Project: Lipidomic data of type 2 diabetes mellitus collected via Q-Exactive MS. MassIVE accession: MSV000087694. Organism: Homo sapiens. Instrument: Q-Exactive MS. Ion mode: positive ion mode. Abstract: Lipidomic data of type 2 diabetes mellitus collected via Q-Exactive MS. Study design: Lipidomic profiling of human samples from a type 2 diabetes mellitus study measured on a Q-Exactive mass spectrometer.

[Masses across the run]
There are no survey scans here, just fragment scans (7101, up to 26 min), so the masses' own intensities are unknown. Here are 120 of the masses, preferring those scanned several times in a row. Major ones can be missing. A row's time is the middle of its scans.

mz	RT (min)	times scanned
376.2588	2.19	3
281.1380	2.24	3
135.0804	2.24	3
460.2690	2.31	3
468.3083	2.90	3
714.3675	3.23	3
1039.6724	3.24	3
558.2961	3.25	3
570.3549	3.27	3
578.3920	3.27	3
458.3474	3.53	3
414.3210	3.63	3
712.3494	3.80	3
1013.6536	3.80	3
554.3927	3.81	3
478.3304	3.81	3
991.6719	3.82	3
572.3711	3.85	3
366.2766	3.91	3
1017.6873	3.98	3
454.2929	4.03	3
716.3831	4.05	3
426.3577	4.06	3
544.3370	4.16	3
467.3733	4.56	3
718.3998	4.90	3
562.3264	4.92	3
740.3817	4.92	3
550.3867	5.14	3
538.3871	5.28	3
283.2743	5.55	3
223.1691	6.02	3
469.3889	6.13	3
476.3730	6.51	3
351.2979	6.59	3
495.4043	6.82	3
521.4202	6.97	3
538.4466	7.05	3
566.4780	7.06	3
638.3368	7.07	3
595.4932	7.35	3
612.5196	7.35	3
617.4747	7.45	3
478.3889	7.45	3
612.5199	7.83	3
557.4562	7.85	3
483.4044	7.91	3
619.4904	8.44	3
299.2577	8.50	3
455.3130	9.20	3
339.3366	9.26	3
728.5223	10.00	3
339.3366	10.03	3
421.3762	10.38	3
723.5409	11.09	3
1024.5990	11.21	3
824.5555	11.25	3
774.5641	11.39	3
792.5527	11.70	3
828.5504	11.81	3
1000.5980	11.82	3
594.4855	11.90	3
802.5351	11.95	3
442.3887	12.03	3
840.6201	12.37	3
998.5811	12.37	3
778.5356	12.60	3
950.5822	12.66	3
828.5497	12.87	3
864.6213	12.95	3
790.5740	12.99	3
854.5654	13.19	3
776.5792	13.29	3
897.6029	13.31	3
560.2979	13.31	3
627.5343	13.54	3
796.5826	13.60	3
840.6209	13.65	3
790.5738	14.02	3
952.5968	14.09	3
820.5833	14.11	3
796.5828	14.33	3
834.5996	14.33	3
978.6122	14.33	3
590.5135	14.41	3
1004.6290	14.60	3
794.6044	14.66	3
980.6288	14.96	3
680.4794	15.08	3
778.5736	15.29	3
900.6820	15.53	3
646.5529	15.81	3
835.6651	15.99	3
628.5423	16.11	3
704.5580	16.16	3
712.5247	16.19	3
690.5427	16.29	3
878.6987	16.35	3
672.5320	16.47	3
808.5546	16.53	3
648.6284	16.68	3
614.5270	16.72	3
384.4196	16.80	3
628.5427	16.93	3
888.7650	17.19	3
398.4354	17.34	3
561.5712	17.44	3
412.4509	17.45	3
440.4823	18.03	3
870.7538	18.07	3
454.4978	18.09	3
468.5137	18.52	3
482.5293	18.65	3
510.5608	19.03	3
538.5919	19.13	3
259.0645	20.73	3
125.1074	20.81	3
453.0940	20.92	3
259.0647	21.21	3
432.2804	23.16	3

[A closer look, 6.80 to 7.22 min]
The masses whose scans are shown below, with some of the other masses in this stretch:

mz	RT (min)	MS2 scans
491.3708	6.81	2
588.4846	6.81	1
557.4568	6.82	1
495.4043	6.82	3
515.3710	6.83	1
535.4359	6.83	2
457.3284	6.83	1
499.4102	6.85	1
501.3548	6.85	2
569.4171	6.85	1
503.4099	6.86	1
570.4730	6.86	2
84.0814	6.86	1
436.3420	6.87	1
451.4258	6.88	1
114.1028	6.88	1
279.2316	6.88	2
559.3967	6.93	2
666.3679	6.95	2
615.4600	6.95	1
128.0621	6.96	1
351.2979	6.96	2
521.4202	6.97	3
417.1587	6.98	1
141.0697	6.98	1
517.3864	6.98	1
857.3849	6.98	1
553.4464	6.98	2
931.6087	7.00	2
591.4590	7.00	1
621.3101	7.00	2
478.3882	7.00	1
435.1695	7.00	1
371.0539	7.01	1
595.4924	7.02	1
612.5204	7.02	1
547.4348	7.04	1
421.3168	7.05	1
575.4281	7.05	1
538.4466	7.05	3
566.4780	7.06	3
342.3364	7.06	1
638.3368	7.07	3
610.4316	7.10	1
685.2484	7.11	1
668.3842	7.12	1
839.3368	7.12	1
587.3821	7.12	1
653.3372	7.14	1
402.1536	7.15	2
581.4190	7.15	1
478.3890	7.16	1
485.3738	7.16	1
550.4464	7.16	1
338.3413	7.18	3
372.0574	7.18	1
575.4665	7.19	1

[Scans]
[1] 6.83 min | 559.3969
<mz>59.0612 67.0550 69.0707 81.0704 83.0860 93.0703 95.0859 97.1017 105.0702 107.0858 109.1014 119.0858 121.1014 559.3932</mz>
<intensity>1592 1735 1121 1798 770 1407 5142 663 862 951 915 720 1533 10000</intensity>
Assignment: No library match. No confident formula. By mass alone: 121.1014 C9H13+, 119.0858 C9H11+, 109.1014 C8H13+, 107.0858 C8H11+, 105.0702 C8H9+, 97.1017 C7H13+, 95.0859 C7H11+, 93.0703 C7H9+, 83.0860 C6H11+, 81.0704 C6H9+.

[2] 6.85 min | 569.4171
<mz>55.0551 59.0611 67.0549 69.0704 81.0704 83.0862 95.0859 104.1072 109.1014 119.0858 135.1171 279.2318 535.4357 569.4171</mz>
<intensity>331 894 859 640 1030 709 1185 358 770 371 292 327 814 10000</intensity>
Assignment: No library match. Candidate ion formulas, none certain: C31H57N2O7+ 0.08. By mass alone: 135.1171 C10H15+, 119.0858 C9H11+, 109.1014 C8H13+, 104.1072 C5H14NO+, 95.0859 C7H11+, 83.0862 C6H11+, 81.0704 C6H9+, 69.0704 C5H9+, 67.0549 C5H7+, 59.0611 C2H7N2+. Commonly read as 104.1072 (choline), though other structures fit.

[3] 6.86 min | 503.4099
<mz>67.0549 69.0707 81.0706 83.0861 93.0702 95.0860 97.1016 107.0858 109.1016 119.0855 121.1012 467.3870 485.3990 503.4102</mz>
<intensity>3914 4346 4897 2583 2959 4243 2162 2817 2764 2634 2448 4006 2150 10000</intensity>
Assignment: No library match. No confident formula. By mass alone: 121.1012 C9H13+, 119.0855 C9H11+, 109.1016 C8H13+, 107.0858 C8H11+, 97.1016 C7H13+, 95.0860 C7H11+, 93.0702 C7H9+, 83.0861 C6H11+, 81.0706 C6H9+, 67.0549 C5H7+.

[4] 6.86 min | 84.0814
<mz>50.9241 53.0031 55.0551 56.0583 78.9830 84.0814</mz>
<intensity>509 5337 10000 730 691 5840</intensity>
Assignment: Best ion formula, uncertain: C5H10N+.
Peak formulas, by exact mass: m/z 55.0551 C4H7+ | m/z 84.0814 C5H10N+ (precursor)

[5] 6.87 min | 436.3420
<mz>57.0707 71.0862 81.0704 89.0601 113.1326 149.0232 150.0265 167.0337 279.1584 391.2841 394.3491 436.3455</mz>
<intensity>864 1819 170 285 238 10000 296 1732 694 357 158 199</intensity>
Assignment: C26H46NO4+; most likely C26H42O4 as [M+NH4]+. No structure assigned.
Candidates for C26H42O4 [M+NH4]+, with the chance of each: 0.11 Dinonyl phthalate, CCCCCCCCCOC(=O)c1ccccc1C(=O)OCCCCCCCCC | 0.05 Octyl decyl phthalate, CCCCCCCCCCOC(=O)c1ccccc1C(=O)OCCCCCCCC | 0.04 1-O-heptyl 2-O-undecyl benzene-1,2-dicarboxylate, CCCCCCCCCCCOC(=O)c1ccccc1C(=O)OCCCCCCC | 0.03 bis(2-ethylheptyl) benzene-1,2-dicarboxylate, CCCCCC(CC)COC(=O)c1ccccc1C(=O)OCC(CC)CCCCC | 0.77 not listed
Peak formulas, by exact mass: m/z 57.0707 C4H9+ | m/z 71.0862 C5H11+ | m/z 149.0232 C8H5O3+ | m/z 167.0337 C8H7O4+ | m/z 436.3455 C26H46NO4+ (precursor)

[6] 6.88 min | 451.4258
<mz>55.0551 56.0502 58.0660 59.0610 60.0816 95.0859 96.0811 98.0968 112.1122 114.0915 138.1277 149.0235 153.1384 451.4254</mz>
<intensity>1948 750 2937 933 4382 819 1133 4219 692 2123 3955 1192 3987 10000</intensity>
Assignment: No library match. No confident formula. By mass alone: 138.1277 C9H16N+, 114.0915 C6H12NO+, 112.1122 C7H14N+, 98.0968 C6H12N+, 96.0811 C6H10N+, 95.0859 C7H11+, 59.0610 C2H7N2+, 56.0502 C3H6N+.

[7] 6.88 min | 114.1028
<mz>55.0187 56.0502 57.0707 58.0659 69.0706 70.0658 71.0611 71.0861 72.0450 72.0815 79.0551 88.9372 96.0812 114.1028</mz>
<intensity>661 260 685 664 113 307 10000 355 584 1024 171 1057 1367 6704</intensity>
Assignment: C5H12N3+; most likely C5H11N3 as [M+H]+. No structure assigned.
Peak formulas, by exact mass: m/z 57.0707 C4H9+ | m/z 58.0659 C3H8N+ | m/z 71.0611 C3H7N2+ | m/z 72.0815 C4H10N+ | m/z 114.1028 C5H12N3+ (precursor)

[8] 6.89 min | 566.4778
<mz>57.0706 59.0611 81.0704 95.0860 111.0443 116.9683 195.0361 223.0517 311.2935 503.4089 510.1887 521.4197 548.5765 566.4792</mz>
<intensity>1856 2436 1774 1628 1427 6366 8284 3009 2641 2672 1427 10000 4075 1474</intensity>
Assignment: Best ion formula, uncertain: C34H64NO5+. This scan alone may not settle the call.

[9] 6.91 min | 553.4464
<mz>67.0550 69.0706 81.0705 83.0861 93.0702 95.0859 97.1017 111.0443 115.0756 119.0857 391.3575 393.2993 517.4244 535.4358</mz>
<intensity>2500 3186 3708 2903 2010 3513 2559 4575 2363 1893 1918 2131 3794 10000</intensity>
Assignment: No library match. No confident formula. By mass alone: 119.0857 C9H11+, 115.0756 C6H11O2+, 111.0443 C6H7O2+, 97.1017 C7H13+, 95.0859 C7H11+, 93.0702 C7H9+, 83.0861 C6H11+, 81.0705 C6H9+, 69.0706 C5H9+, 67.0550 C5H7+.

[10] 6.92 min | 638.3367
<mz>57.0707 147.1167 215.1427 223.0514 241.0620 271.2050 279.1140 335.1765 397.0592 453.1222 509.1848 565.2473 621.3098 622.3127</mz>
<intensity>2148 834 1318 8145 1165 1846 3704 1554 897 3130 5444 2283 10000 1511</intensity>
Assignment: Composition C33H54NO7P2+; not identified further.

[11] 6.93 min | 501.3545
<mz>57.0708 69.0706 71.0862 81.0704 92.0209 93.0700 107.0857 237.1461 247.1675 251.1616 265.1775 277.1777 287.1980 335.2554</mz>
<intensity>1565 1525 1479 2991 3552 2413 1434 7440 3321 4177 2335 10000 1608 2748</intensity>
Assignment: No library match. Candidate ion formulas, none certain: C29H50NaO5+ 0.09. By mass alone: 107.0857 C8H11+, 93.0700 C7H9+, 81.0704 C6H9+, 71.0862 C5H11+, 69.0706 C5H9+.

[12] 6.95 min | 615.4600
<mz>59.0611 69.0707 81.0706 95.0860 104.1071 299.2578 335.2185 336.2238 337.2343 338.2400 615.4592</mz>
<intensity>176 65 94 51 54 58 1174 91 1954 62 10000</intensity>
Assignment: C36H64NaO6+; most likely C36H64O6 as [M+Na]+. No structure assigned.

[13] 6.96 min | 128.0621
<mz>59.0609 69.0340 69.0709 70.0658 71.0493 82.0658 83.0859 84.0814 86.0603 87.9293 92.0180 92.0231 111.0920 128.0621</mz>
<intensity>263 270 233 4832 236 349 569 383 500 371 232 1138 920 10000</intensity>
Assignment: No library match. No confident formula.

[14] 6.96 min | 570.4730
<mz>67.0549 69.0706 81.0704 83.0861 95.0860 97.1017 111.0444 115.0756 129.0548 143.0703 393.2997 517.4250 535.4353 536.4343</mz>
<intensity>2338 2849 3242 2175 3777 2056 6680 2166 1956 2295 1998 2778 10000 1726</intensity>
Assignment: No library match. Candidate ion formulas, none certain: C33H64NO6+ 0.84. The first would be C33H60O6 as [M+NH4]+. Assuming C33H64NO6+: assigned ions: 536.4343 C32H58NO5+, 535.4353 C33H59O5+, 517.4250 C33H57O4+, 143.0703 C7H11O3+, 129.0548 C6H9O3+, 115.0756 C6H11O2+, 111.0444 C6H7O2+, 97.1017 C7H13+, 95.0860 C7H11+, 83.0861 C6H11+, 81.0704 C6H9+, 69.0706 C5H9+, 67.0549 C5H7+.

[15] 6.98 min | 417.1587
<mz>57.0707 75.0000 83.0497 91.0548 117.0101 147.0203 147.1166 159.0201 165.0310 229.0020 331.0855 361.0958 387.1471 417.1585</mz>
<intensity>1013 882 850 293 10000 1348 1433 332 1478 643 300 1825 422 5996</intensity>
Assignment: Tentatively CC(C)(C)c1ccc(OP2OCC3(COP(O)OC3)CO2)c(C(C)(C)C)c1 or a related isomer (C19H30O6P2, [M+H]+).
Candidates for C19H30O6P2 [M+H]+, with the chance of each: 0.42 CC(C)(C)c1ccc(OP2OCC3(COP(O)OC3)CO2)c(C(C)(C)C)c1 | 0.03 CCCCOP1OCC2(CO1)COP(Oc1ccc(C(C)(C)C)cc1)OC2 (in silico) | 0.55 not listed
Peak formulas, by exact mass: m/z 57.0707 C4H9+ | m/z 83.0497 C5H7O+ | m/z 147.0203 C5H8O3P+ | m/z 147.1166 C11H15+ | m/z 417.1585 C19H31O6P2+ (precursor)

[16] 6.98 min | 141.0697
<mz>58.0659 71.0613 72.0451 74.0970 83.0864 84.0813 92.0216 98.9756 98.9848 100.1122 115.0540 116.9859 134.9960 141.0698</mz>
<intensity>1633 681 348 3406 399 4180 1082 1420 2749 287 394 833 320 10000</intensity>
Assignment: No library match. No confident formula.

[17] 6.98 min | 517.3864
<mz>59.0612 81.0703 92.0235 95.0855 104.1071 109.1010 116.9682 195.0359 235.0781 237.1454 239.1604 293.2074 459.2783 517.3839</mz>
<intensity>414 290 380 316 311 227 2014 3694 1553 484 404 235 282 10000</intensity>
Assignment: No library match. No confident formula. By mass alone: 109.1010 C8H13+, 104.1071 C5H14NO+, 95.0855 C7H11+, 81.0703 C6H9+.

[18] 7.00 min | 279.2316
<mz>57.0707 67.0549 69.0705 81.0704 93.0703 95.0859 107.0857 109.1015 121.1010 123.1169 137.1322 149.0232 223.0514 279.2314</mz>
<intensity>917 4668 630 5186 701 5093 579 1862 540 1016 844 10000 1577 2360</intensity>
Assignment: Composition C18H31O2+; not identified further. Likely class: Fatty Acyls.
Peak formulas, by exact mass: m/z 57.0707 C4H9+ | m/z 67.0549 C5H7+ | m/z 69.0705 C5H9+ | m/z 81.0704 C6H9+ | m/z 93.0703 C7H9+ | m/z 95.0859 C7H11+ | m/z 107.0857 C8H11+ | m/z 109.1015 C8H13+ | m/z 121.1010 C9H13+ | m/z 123.1169 C9H15+ | m/z 137.1322 C10H17+ | m/z 279.2314 C18H31O2+ (precursor)

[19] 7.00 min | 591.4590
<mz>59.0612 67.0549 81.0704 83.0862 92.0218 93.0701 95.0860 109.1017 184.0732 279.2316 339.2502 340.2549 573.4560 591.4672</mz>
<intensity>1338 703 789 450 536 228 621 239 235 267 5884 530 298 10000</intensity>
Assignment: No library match. No confident formula. By mass alone: 95.0860 C7H11+, 83.0862 C6H11+, 81.0704 C6H9+, 67.0549 C5H7+.

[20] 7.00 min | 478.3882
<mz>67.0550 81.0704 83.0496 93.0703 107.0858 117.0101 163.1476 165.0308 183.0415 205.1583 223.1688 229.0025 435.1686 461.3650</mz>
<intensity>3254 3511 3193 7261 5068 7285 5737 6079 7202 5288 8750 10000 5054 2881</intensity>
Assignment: Best ion formula, uncertain: C29H52NO4+.

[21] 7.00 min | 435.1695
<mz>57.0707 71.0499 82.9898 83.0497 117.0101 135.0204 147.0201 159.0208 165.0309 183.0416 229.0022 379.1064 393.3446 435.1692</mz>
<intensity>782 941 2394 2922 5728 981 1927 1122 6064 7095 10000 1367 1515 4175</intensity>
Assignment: C19H33O7P2+; most likely C19H32O7P2 as [M+H]+. No structure assigned.
Candidates for C19H32O7P2 [M+H]+, with the chance of each: 0.20 CC(C)(C)c1ccc(OP2OCC(CO)(COP(O)O)CO2)c(C(C)(C)C)c1 (in silico) | 0.80 not listed
Peak formulas, by exact mass: m/z 57.0707 C4H9+ | m/z 71.0499 C4H7O+ | m/z 82.9898 H4O3P+ | m/z 83.0497 C5H7O+ | m/z 135.0204 C4H8O3P+ | m/z 147.0201 C5H8O3P+ | m/z 159.0208 C6H8O3P+ | m/z 165.0309 C5H10O4P+ | m/z 435.1692 C19H33O7P2+ (precursor)

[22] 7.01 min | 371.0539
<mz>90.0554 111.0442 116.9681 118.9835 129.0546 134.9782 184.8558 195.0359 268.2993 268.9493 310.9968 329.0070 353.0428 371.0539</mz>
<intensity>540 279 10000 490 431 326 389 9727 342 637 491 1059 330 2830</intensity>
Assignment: Likely metal adduct ion.

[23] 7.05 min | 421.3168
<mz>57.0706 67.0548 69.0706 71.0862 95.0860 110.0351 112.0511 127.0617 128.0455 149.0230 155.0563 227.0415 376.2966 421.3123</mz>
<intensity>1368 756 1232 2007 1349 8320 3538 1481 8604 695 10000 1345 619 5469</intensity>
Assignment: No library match. No confident formula. By mass alone: 112.0511 C4H6N3O+, 110.0351 C4H4N3O+, 95.0860 C7H11+, 71.0862 C5H11+, 69.0706 C5H9+, 67.0548 C5H7+, 57.0706 C4H9+.

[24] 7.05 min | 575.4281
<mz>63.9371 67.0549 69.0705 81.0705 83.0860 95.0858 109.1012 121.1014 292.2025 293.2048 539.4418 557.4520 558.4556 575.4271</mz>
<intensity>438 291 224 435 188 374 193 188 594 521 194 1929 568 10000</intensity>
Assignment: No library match. No confident formula. By mass alone: 121.1014 C9H13+, 109.1012 C8H13+, 95.0858 C7H11+, 83.0860 C6H11+, 81.0705 C6H9+, 69.0705 C5H9+, 67.0549 C5H7+.

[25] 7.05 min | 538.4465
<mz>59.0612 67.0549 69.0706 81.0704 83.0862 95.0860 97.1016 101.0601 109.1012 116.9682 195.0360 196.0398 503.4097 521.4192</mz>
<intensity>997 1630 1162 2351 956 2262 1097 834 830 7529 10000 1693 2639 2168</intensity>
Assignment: Best ion formula, uncertain: C32H60NO5+. This scan alone may not settle the call. Some main peaks are unassigned, so the spectrum may be mixed.

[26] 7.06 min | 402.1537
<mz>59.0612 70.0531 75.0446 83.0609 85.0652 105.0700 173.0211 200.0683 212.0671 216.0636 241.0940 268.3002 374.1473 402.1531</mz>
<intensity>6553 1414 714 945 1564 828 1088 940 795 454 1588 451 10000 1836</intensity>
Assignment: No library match. No confident formula. By mass alone: 105.0700 C8H9+, 85.0652 C5H9O+, 83.0609 C4H7N2+, 75.0446 C3H7O2+.

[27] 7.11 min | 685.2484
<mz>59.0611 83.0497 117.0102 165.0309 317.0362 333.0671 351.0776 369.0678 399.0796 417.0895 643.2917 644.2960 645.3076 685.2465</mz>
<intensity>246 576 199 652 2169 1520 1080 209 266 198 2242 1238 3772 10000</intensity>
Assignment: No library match. No confident formula. By mass alone: 83.0497 C5H7O+, 59.0611 C2H7N2+.

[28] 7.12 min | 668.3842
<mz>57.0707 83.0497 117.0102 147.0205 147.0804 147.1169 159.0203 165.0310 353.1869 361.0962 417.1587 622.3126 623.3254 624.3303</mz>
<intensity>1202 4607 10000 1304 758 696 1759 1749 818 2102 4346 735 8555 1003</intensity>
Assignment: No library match. No confident formula. By mass alone: 147.1169 C11H15+, 147.0804 C10H11O+, 83.0497 C5H7O+.

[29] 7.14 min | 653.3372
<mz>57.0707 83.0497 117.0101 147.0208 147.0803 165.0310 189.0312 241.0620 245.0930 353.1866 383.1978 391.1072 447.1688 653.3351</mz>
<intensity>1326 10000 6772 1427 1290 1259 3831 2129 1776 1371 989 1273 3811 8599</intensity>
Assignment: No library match. No confident formula. By mass alone: 83.0497 C5H7O+.

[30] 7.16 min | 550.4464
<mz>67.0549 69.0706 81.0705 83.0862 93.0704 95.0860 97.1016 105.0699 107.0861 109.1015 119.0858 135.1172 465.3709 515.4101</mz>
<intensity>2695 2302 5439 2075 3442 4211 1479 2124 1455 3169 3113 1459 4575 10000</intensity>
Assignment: C33H60NO5+; most likely C33H56O5 as [M+NH4]+. No structure assigned.
Peak formulas, by exact mass: m/z 67.0549 C5H7+ | m/z 69.0706 C5H9+ | m/z 81.0705 C6H9+ | m/z 83.0862 C6H11+ | m/z 93.0704 C7H9+ | m/z 95.0860 C7H11+ | m/z 97.1016 C7H13+ | m/z 105.0699 C8H9+ | m/z 107.0861 C8H11+ | m/z 109.1015 C8H13+ | m/z 119.0858 C9H11+ | m/z 135.1172 C10H15+ | m/z 515.4101 C33H55O4+

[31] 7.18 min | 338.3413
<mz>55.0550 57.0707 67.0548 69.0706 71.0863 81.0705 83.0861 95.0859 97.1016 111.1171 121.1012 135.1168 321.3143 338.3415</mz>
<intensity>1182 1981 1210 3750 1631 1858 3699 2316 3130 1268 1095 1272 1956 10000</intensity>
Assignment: C22H44NO+; most likely C22H43NO as [M+H]+. No structure assigned.
Peak formulas, by exact mass: m/z 55.0550 C4H7+ | m/z 57.0707 C4H9+ | m/z 67.0548 C5H7+ | m/z 69.0706 C5H9+ | m/z 71.0863 C5H11+ | m/z 81.0705 C6H9+ | m/z 83.0861 C6H11+ | m/z 95.0859 C7H11+ | m/z 97.1016 C7H13+ | m/z 111.1171 C8H15+ | m/z 121.1012 C9H13+ | m/z 135.1168 C10H15+ | m/z 338.3415 C22H44NO+ (precursor)

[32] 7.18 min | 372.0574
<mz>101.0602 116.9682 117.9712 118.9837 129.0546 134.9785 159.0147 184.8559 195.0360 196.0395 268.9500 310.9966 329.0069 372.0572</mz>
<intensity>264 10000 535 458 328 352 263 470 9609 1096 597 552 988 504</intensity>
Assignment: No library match. No confident formula.

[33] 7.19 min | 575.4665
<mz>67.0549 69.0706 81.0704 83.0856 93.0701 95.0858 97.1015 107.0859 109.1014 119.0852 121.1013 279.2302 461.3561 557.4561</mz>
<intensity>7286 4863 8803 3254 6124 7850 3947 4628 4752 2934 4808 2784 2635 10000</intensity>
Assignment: Best ion formula, uncertain: C36H63O5+.
Peak formulas, by exact mass: m/z 67.0549 C5H7+ | m/z 69.0706 C5H9+ | m/z 81.0704 C6H9+ | m/z 83.0856 C6H11+ | m/z 93.0701 C7H9+ | m/z 95.0858 C7H11+ | m/z 97.1015 C7H13+ | m/z 107.0859 C8H11+ | m/z 109.1014 C8H13+ | m/z 119.0852 C9H11+ | m/z 121.1013 C9H13+ | m/z 557.4561 C36H61O4+

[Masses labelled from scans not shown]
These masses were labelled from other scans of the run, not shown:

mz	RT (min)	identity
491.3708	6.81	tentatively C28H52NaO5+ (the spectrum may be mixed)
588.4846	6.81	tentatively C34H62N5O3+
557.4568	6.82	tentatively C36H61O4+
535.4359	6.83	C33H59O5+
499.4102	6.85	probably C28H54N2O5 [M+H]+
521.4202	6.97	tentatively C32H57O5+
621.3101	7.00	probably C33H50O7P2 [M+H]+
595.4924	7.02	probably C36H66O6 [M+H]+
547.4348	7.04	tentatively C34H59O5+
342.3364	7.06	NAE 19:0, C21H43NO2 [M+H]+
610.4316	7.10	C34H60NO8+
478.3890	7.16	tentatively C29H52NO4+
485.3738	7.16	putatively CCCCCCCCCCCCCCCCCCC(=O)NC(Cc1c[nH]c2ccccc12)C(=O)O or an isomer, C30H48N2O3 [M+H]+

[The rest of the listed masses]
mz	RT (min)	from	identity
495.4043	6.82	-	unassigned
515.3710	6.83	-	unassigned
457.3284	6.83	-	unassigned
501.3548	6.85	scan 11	unassigned
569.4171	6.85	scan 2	unassigned
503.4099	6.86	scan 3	unassigned
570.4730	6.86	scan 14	unassigned
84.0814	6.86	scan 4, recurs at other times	tentatively C5H10N+ (perhaps background, or a peak's tail)
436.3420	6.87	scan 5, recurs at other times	probably C26H42O4 [M+NH4]+ (perhaps background, or a peak's tail)
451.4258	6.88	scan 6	unassigned
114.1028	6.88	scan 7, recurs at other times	probably C5H11N3 [M+H]+ (perhaps background, or a peak's tail)
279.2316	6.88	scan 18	C18H31O2+
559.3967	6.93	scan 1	unassigned
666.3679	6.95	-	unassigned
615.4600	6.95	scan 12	probably C36H64O6 [M+Na]+
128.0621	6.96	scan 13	unassigned
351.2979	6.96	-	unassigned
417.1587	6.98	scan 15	tentatively CC(C)(C)c1ccc(OP2OCC3(COP(O)OC3)CO2)c(C(C)(C)C)c1 or an isomer, C19H30O6P2 [M+H]+, usually a lab contaminant
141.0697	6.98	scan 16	unassigned
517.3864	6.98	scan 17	unassigned
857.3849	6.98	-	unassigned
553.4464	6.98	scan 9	unassigned
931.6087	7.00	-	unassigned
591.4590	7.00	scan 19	unassigned
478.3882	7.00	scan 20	tentatively C29H52NO4+
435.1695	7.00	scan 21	probably C19H32O7P2 [M+H]+
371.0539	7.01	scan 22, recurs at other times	probably a metal adduct ion (perhaps background, or a peak's tail)
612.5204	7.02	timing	probably [M+NH4]+ of the molecule that gives 595.4924 (C36H66O6)
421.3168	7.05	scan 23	unassigned
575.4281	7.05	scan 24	unassigned
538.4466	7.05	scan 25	tentatively C32H60NO5+ (the spectrum may be mixed)
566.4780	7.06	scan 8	tentatively C34H64NO5+
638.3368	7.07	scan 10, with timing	probably [M+NH4]+ of the molecule that gives 621.3101 (C33H50O7P2)
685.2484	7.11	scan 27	unassigned
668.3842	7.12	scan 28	unassigned
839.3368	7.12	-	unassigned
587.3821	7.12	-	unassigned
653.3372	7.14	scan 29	unassigned
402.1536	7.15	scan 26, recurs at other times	unassigned (perhaps background, or a peak's tail)
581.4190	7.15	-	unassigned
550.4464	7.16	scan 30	probably C33H56O5 [M+NH4]+
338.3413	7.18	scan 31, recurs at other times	probably C22H43NO [M+H]+ (perhaps background, or a peak's tail)
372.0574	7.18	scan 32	unassigned
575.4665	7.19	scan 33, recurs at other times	tentatively C36H63O5+ (perhaps background, or a peak's tail)

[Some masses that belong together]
- At 7.00 min, 2 masses probably come from one molecule, C33H50O7P2: 621.3101 [M+H]+ and 638.3368 [M+NH4]+.
- At 7.02 min, 2 masses probably come from one molecule, C36H66O6: 595.4924 [M+H]+ and 612.5204 [M+NH4]+.